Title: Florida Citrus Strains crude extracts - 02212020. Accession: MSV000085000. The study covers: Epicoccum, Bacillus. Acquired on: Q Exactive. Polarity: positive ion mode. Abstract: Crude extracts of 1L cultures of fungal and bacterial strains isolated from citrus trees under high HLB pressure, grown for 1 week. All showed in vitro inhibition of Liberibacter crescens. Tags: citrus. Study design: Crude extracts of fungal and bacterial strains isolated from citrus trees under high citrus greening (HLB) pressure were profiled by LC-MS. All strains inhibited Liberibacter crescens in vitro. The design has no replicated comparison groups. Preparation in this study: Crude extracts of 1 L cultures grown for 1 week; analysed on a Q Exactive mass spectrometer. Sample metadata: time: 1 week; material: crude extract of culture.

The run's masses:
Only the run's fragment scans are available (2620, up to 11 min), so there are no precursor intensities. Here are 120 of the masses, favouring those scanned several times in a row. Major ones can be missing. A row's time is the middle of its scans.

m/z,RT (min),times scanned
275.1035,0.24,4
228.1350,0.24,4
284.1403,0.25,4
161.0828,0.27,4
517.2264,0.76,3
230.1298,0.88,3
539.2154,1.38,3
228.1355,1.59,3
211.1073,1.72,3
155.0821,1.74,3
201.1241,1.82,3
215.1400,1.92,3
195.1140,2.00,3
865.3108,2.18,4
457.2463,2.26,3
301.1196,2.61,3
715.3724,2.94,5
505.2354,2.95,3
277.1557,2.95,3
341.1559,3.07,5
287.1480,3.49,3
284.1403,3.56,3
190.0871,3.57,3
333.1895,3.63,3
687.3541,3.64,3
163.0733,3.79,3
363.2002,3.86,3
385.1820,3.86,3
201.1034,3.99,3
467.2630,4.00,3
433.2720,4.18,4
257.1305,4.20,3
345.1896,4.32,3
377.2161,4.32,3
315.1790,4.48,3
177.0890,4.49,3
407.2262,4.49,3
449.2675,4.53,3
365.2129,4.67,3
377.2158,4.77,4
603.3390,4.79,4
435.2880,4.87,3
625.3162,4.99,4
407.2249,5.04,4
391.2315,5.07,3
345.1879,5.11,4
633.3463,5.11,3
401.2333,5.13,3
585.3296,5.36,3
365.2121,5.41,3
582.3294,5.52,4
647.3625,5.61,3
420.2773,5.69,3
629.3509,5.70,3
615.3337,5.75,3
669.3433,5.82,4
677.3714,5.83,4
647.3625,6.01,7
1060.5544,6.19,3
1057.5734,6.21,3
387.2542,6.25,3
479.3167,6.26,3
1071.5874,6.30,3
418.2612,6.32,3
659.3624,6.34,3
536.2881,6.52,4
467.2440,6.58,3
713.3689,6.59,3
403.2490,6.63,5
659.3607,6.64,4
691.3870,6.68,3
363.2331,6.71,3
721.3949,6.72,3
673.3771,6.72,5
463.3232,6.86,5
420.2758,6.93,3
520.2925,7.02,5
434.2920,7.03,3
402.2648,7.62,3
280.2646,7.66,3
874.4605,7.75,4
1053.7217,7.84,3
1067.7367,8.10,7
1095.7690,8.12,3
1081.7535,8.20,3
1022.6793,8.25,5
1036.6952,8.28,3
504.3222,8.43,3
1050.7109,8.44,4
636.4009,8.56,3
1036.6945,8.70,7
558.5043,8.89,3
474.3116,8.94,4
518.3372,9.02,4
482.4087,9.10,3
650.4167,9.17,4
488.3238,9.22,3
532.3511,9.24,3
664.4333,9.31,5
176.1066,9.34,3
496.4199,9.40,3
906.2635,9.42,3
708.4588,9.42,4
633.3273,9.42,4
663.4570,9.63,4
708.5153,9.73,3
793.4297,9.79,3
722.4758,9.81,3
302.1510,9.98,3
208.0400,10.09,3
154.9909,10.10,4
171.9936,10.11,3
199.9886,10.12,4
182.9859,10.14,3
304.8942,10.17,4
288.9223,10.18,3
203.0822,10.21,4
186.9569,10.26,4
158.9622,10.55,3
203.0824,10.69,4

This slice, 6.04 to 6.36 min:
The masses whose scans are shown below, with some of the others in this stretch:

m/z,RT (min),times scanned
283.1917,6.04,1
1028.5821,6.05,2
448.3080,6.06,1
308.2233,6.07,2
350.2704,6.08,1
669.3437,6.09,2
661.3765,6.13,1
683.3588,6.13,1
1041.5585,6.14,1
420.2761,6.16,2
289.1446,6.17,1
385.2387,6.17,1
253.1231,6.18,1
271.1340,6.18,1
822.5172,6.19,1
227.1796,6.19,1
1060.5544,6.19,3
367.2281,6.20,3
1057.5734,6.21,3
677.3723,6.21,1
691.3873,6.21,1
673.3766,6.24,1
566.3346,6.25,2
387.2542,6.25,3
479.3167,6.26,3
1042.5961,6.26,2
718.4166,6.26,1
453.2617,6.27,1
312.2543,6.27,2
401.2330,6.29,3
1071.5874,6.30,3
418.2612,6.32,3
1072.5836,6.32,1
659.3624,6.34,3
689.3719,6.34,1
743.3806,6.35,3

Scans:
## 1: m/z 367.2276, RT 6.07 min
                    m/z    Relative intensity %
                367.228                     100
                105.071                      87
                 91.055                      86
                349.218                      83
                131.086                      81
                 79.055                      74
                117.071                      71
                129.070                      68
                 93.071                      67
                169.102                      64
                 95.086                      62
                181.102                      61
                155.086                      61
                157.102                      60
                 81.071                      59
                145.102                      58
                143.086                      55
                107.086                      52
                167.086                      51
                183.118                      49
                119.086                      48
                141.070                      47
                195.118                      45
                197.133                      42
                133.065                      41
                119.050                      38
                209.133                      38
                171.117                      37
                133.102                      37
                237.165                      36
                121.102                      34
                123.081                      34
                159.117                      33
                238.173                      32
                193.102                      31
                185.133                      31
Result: The ion is C24H31O3+.
Peak assignments: 79.055 C6H7+; 81.071 C6H9+; 91.055 C7H7+; 93.071 C7H9+; 95.086 C7H11+; 105.071 C8H9+; 107.086 C8H11+; 117.071 C9H9+; 119.050 C8H7O+; 119.086 C9H11+; 121.102 C9H13+; 123.081 C8H11O+; 129.070 C10H9+; 131.086 C10H11+; 133.065 C9H9O+; 133.102 C10H13+; 141.070 C11H9+; 143.086 C11H11+; 145.102 C11H13+; 155.086 C12H11+; 157.102 C12H13+; 159.117 C12H15+; 167.086 C13H11+; 169.102 C13H13+; 171.117 C13H15+; 181.102 C14H13+; 183.118 C14H15+; 185.133 C14H17+; 193.102 C15H13+; 195.118 C15H15+; 197.133 C15H17+; 209.133 C16H17+; 237.165 C18H21+; 238.173 C18H22+•; 349.218 C24H29O2+; 367.228 precursor

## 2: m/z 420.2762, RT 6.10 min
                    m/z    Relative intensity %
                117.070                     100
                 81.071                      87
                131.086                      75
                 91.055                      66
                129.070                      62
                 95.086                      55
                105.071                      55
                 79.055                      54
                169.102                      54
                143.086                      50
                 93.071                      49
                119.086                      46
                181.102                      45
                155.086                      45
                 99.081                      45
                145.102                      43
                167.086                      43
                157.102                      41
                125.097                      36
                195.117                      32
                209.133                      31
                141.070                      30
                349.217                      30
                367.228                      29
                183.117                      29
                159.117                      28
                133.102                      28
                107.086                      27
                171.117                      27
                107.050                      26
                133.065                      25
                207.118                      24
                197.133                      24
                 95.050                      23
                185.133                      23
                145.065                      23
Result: The ion is C24H38NO5+.
Peak assignments: 79.055 C6H7+; 81.071 C6H9+; 91.055 C7H7+; 93.071 C7H9+; 95.050 C6H7O+; 95.086 C7H11+; 99.081 C6H11O+; 105.071 C8H9+; 107.050 C7H7O+; 107.086 C8H11+; 117.070 C9H9+; 119.086 C9H11+; 125.097 C8H13O+; 129.070 C10H9+; 131.086 C10H11+; 133.065 C9H9O+; 133.102 C10H13+; 141.070 C11H9+; 143.086 C11H11+; 145.065 C10H9O+; 145.102 C11H13+; 155.086 C12H11+; 157.102 C12H13+; 159.117 C12H15+; 167.086 C13H11+; 169.102 C13H13+; 171.117 C13H15+; 181.102 C14H13+; 183.117 C14H15+; 185.133 C14H17+; 195.117 C15H15+; 197.133 C15H17+; 207.118 C16H15+; 209.133 C16H17+; 349.217 C24H29O2+; 367.228 C24H31O3+

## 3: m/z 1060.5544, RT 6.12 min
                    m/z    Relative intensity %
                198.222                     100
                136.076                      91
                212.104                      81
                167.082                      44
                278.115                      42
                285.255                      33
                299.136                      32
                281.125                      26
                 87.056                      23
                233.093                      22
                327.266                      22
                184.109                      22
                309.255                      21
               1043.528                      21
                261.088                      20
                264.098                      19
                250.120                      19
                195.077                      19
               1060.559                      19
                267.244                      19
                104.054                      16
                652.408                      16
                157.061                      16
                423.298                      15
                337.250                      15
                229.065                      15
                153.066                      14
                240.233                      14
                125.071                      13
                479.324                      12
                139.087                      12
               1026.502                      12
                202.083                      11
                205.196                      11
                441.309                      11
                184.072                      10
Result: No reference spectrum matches. No confident formula. Neutral losses: NH3 to 1043.528. By mass alone: 167.082 C8H11N2O2+, 157.061 C6H9N2O3+, 153.066 C7H9N2O2+, 139.087 C7H11N2O+, 136.076 C8H10NO+, 125.071 C6H9N2O+, 87.056 C3H7N2O+.

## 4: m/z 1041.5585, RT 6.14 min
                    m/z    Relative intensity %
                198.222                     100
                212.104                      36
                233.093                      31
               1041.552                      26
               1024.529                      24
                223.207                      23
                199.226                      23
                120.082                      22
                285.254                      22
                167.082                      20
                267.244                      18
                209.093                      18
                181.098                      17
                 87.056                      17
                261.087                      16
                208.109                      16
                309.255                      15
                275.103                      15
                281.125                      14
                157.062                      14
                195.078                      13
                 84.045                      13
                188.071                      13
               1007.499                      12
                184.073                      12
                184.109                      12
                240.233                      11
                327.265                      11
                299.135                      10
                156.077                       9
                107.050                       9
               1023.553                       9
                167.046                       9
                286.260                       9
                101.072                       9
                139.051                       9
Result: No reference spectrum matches. No confident formula. By mass alone: 167.082 C8H11N2O2+, 157.062 C6H9N2O3+, 156.077 C6H10N3O2+, 139.051 C6H7N2O2+, 120.082 C8H10N+, 107.050 C7H7O+, 101.072 C4H9N2O+, 87.056 C3H7N2O+, 84.045 C4H6NO+.

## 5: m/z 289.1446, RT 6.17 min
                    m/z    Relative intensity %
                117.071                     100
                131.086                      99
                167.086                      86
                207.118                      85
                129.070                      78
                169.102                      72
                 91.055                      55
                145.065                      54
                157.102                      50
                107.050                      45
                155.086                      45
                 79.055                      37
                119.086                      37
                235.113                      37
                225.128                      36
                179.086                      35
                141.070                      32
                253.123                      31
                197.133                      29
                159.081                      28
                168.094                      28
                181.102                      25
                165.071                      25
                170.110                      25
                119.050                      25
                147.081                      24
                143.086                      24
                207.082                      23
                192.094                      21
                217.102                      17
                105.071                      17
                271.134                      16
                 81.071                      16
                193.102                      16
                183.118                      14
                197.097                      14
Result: The ion is C17H21O4+.
Peak assignments: 79.055 C6H7+; 81.071 C6H9+; 91.055 C7H7+; 105.071 C8H9+; 107.050 C7H7O+; 117.071 C9H9+; 119.050 C8H7O+; 119.086 C9H11+; 129.070 C10H9+; 131.086 C10H11+; 141.070 C11H9+; 143.086 C11H11+; 145.065 C10H9O+; 147.081 C10H11O+; 155.086 C12H11+; 157.102 C12H13+; 159.081 C11H11O+; 167.086 C13H11+; 168.094 C13H12+•; 169.102 C13H13+; 170.110 C13H14+•; 179.086 C14H11+; 181.102 C14H13+; 183.118 C14H15+; 192.094 C15H12+•; 193.102 C15H13+; 197.097 C14H13O+; 197.133 C15H17+; 207.082 C15H11O+; 207.118 C16H15+; 217.102 C17H13+; 225.128 C16H17O+; 235.113 C17H15O+; 253.123 C17H17O2+; 271.134 C17H19O3+

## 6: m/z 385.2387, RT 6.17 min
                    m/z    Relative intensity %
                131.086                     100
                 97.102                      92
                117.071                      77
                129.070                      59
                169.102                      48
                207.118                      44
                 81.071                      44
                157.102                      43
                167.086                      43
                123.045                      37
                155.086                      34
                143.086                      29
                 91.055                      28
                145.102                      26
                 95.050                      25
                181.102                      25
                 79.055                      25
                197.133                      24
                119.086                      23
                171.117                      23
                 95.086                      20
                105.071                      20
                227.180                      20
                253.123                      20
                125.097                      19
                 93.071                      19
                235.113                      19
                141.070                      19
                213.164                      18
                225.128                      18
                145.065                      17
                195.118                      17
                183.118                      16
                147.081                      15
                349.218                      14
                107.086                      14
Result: The ion is C24H33O4+.
Peak assignments: 79.055 C6H7+; 81.071 C6H9+; 91.055 C7H7+; 93.071 C7H9+; 95.050 C6H7O+; 95.086 C7H11+; 97.102 C7H13+; 105.071 C8H9+; 107.086 C8H11+; 117.071 C9H9+; 119.086 C9H11+; 123.045 C7H7O2+; 125.097 C8H13O+; 129.070 C10H9+; 131.086 C10H11+; 141.070 C11H9+; 143.086 C11H11+; 145.065 C10H9O+; 145.102 C11H13+; 147.081 C10H11O+; 155.086 C12H11+; 157.102 C12H13+; 167.086 C13H11+; 169.102 C13H13+; 171.117 C13H15+; 181.102 C14H13+; 183.118 C14H15+; 195.118 C15H15+; 197.133 C15H17+; 207.118 C16H15+; 213.164 C16H21+; 225.128 C16H17O+; 227.180 C17H23+; 253.123 C17H17O2+; 349.218 C24H29O2+

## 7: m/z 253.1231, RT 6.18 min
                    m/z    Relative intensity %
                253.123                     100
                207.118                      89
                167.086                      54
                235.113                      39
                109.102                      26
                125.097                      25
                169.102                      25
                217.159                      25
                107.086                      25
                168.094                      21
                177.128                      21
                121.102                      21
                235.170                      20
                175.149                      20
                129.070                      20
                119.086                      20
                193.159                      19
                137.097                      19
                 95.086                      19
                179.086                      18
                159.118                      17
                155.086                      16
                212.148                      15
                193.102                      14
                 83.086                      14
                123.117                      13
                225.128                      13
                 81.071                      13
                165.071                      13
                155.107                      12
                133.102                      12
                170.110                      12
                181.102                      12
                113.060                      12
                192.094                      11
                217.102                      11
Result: The ion is C17H17O2+.
Peak assignments: 81.071 C6H9+; 83.086 C6H11+; 95.086 C7H11+; 107.086 C8H11+; 113.060 C6H9O2+; 119.086 C9H11+; 121.102 C9H13+; 129.070 C10H9+; 133.102 C10H13+; 137.097 C9H13O+; 155.086 C12H11+; 165.071 C13H9+; 167.086 C13H11+; 168.094 C13H12+•; 169.102 C13H13+; 170.110 C13H14+•; 179.086 C14H11+; 181.102 C14H13+; 192.094 C15H12+•; 193.102 C15H13+; 207.118 C16H15+; 217.102 C17H13+; 225.128 C16H17O+; 235.113 C17H15O+; 253.123 precursor

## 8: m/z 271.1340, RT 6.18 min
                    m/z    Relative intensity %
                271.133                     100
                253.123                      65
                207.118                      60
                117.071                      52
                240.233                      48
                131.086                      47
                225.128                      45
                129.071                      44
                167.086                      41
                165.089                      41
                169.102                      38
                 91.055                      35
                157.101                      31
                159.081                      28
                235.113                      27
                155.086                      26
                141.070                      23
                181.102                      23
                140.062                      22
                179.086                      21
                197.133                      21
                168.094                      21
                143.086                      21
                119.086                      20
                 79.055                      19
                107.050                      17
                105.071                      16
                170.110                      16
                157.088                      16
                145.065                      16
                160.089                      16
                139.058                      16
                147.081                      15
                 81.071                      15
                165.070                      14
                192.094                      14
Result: The ion is C17H19O3+.
Peak assignments: 79.055 C6H7+; 81.071 C6H9+; 91.055 C7H7+; 105.071 C8H9+; 107.050 C7H7O+; 117.071 C9H9+; 119.086 C9H11+; 129.071 C10H9+; 131.086 C10H11+; 141.070 C11H9+; 143.086 C11H11+; 145.065 C10H9O+; 147.081 C10H11O+; 155.086 C12H11+; 157.088 C8H13O3+; 157.101 C12H13+; 159.081 C11H11O+; 160.089 C11H12O+•; 165.070 C13H9+; 167.086 C13H11+; 168.094 C13H12+•; 169.102 C13H13+; 170.110 C13H14+•; 179.086 C14H11+; 181.102 C14H13+; 192.094 C15H12+•; 197.133 C15H17+; 207.118 C16H15+; 225.128 C16H17O+; 235.113 C17H15O+; 253.123 C17H17O2+; 271.133 precursor

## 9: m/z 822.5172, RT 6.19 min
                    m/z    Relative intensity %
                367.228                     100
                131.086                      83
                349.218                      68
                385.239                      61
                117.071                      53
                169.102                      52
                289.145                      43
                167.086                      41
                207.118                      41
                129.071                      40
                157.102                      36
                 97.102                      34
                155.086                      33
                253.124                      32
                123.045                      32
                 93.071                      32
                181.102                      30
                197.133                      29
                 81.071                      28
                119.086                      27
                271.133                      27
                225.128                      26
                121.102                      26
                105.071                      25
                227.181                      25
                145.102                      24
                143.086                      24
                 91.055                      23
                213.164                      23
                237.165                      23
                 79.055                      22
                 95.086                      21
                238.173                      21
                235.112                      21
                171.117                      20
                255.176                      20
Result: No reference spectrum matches. No confident formula. By mass alone: 171.117 C13H15+, 169.102 C13H13+, 157.102 C12H13+, 155.086 C12H11+, 145.102 C11H13+, 143.086 C11H11+, 131.086 C10H11+, 129.071 C10H9+, 123.045 C7H7O2+, 121.102 C9H13+, 119.086 C9H11+, 117.071 C9H9+, 105.071 C8H9+, 97.102 C7H13+, 95.086 C7H11+, 93.071 C7H9+, 91.055 C7H7+, 81.071 C6H9+, 79.055 C6H7+.

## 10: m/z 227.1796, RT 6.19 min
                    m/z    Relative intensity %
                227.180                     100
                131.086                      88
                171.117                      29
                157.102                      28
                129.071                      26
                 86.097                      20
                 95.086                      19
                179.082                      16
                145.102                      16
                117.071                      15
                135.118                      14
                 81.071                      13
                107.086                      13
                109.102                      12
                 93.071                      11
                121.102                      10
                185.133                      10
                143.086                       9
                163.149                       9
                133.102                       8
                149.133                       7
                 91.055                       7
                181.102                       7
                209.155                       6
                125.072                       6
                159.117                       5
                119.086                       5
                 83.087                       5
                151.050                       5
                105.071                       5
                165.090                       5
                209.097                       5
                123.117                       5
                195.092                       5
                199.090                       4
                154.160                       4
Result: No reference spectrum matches. No confident formula. Neutral losses: C3H6 to 185.133, C4H8 to 171.117. By mass alone: 171.117 C13H15+, 163.149 C12H19+, 159.117 C12H15+, 157.102 C12H13+, 149.133 C11H17+, 145.102 C11H13+, 143.086 C11H11+, 135.118 C10H15+, 133.102 C10H13+, 131.086 C10H11+, 129.071 C10H9+, 123.117 C9H15+, 121.102 C9H13+, 119.086 C9H11+, 117.071 C9H9+, 109.102 C8H13+, 107.086 C8H11+, 105.071 C8H9+, 95.086 C7H11+, 93.071 C7H9+, 91.055 C7H7+, 83.087 C6H11+, 81.071 C6H9+.

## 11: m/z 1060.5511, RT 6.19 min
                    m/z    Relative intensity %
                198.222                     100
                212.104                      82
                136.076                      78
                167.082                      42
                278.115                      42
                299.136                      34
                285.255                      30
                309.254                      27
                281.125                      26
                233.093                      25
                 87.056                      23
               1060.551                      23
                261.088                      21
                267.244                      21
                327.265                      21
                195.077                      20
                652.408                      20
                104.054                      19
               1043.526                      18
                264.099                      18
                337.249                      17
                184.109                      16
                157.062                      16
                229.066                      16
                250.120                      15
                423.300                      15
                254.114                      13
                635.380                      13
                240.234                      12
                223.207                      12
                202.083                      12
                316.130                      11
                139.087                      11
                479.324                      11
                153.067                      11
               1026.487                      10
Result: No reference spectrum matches. No confident formula. Neutral losses: NH3 to 1043.526. By mass alone: 167.082 C8H11N2O2+, 157.062 C6H9N2O3+, 153.067 C7H9N2O2+, 139.087 C7H11N2O+, 136.076 C8H10NO+, 87.056 C3H7N2O+.

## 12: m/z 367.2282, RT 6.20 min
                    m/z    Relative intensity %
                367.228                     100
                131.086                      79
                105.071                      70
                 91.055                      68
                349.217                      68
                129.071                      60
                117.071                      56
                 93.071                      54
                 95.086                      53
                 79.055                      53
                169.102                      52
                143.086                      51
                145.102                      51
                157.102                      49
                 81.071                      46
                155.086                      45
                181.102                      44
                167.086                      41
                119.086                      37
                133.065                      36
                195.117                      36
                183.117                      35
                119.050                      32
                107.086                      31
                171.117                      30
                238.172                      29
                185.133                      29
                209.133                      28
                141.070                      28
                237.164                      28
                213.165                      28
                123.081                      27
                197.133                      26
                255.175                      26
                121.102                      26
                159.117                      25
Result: The ion is C24H31O3+.
Peak assignments: 79.055 C6H7+; 81.071 C6H9+; 91.055 C7H7+; 93.071 C7H9+; 95.086 C7H11+; 105.071 C8H9+; 107.086 C8H11+; 117.071 C9H9+; 119.050 C8H7O+; 119.086 C9H11+; 121.102 C9H13+; 123.081 C8H11O+; 129.071 C10H9+; 131.086 C10H11+; 133.065 C9H9O+; 141.070 C11H9+; 143.086 C11H11+; 145.102 C11H13+; 155.086 C12H11+; 157.102 C12H13+; 159.117 C12H15+; 167.086 C13H11+; 169.102 C13H13+; 171.117 C13H15+; 181.102 C14H13+; 183.117 C14H15+; 185.133 C14H17+; 195.117 C15H15+; 197.133 C15H17+; 209.133 C16H17+; 213.165 C16H21+; 237.164 C18H21+; 238.172 C18H22+•; 255.175 C18H23O+; 349.217 C24H29O2+; 367.228 precursor

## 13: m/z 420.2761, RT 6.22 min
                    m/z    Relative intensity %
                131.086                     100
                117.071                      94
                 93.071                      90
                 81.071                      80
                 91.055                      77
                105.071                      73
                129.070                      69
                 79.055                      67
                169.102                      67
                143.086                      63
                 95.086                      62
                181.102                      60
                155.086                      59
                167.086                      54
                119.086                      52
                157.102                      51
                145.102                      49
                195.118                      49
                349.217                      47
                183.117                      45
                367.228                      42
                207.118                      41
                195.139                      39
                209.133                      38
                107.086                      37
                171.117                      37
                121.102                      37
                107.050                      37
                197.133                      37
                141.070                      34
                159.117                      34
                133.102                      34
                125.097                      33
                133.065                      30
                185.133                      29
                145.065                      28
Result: The ion is C24H38NO5+.
Peak assignments: 79.055 C6H7+; 81.071 C6H9+; 91.055 C7H7+; 93.071 C7H9+; 95.086 C7H11+; 105.071 C8H9+; 107.050 C7H7O+; 107.086 C8H11+; 117.071 C9H9+; 119.086 C9H11+; 121.102 C9H13+; 125.097 C8H13O+; 129.070 C10H9+; 131.086 C10H11+; 133.065 C9H9O+; 133.102 C10H13+; 141.070 C11H9+; 143.086 C11H11+; 145.065 C10H9O+; 145.102 C11H13+; 155.086 C12H11+; 157.102 C12H13+; 159.117 C12H15+; 167.086 C13H11+; 169.102 C13H13+; 171.117 C13H15+; 181.102 C14H13+; 183.117 C14H15+; 185.133 C14H17+; 195.118 C15H15+; 195.139 C12H19O2+; 197.133 C15H17+; 207.118 C16H15+; 209.133 C16H17+; 349.217 C24H29O2+; 367.228 C24H31O3+

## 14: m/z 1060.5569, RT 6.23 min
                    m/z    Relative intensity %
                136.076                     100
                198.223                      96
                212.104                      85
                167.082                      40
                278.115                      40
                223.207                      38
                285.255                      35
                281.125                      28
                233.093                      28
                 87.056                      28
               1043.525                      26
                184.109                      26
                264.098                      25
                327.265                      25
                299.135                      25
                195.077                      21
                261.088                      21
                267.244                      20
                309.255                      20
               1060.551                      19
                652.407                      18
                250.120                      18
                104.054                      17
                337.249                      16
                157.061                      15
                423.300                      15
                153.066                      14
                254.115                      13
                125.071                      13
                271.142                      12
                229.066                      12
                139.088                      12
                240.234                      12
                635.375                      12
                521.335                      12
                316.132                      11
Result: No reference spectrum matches. No confident formula. By mass alone: 167.082 C8H11N2O2+, 157.061 C6H9N2O3+, 153.066 C7H9N2O2+, 139.088 C7H11N2O+, 136.076 C8H10NO+, 125.071 C6H9N2O+, 87.056 C3H7N2O+.

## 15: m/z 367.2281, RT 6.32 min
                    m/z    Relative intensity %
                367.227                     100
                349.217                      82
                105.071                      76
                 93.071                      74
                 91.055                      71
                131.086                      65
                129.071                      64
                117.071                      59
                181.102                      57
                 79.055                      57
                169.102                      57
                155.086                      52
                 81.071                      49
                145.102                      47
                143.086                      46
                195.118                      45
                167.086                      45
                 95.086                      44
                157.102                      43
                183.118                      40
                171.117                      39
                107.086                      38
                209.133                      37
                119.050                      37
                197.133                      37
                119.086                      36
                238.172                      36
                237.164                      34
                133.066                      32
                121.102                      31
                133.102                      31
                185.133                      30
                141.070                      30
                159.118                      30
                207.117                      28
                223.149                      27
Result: The ion is C24H31O3+.
Peak assignments: 79.055 C6H7+; 81.071 C6H9+; 91.055 C7H7+; 93.071 C7H9+; 95.086 C7H11+; 105.071 C8H9+; 107.086 C8H11+; 117.071 C9H9+; 119.050 C8H7O+; 119.086 C9H11+; 121.102 C9H13+; 129.071 C10H9+; 131.086 C10H11+; 133.066 C9H9O+; 133.102 C10H13+; 141.070 C11H9+; 143.086 C11H11+; 145.102 C11H13+; 155.086 C12H11+; 157.102 C12H13+; 159.118 C12H15+; 167.086 C13H11+; 169.102 C13H13+; 171.117 C13H15+; 181.102 C14H13+; 183.118 C14H15+; 185.133 C14H17+; 195.118 C15H15+; 197.133 C15H17+; 207.117 C16H15+; 209.133 C16H17+; 223.149 C17H19+; 237.164 C18H21+; 238.172 C18H22+•; 349.217 C24H29O2+; 367.227 precursor

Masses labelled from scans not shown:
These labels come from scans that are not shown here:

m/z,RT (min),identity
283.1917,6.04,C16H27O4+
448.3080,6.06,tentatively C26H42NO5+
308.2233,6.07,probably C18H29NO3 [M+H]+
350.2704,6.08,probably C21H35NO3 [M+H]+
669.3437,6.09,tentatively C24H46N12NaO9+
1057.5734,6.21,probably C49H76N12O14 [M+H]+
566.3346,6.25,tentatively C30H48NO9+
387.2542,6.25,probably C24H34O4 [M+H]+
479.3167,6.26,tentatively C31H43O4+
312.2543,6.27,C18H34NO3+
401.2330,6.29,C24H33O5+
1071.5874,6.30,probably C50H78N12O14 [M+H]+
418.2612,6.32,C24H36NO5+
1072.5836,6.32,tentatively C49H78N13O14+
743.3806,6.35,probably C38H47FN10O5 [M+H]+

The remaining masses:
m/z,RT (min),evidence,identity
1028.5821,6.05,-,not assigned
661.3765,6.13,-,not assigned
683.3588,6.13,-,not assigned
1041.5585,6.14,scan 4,not assigned
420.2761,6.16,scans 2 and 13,C24H38NO5+
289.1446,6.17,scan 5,C17H21O4+
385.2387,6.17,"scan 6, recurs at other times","C24H33O4+ (perhaps background, or a peak's tail)"
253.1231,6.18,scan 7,C17H17O2+
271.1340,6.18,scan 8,C17H19O3+
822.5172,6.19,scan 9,not assigned
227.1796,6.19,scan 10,not assigned
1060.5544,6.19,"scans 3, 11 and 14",not assigned
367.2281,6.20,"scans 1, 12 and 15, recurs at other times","C24H31O3+ (perhaps background, or a peak's tail)"
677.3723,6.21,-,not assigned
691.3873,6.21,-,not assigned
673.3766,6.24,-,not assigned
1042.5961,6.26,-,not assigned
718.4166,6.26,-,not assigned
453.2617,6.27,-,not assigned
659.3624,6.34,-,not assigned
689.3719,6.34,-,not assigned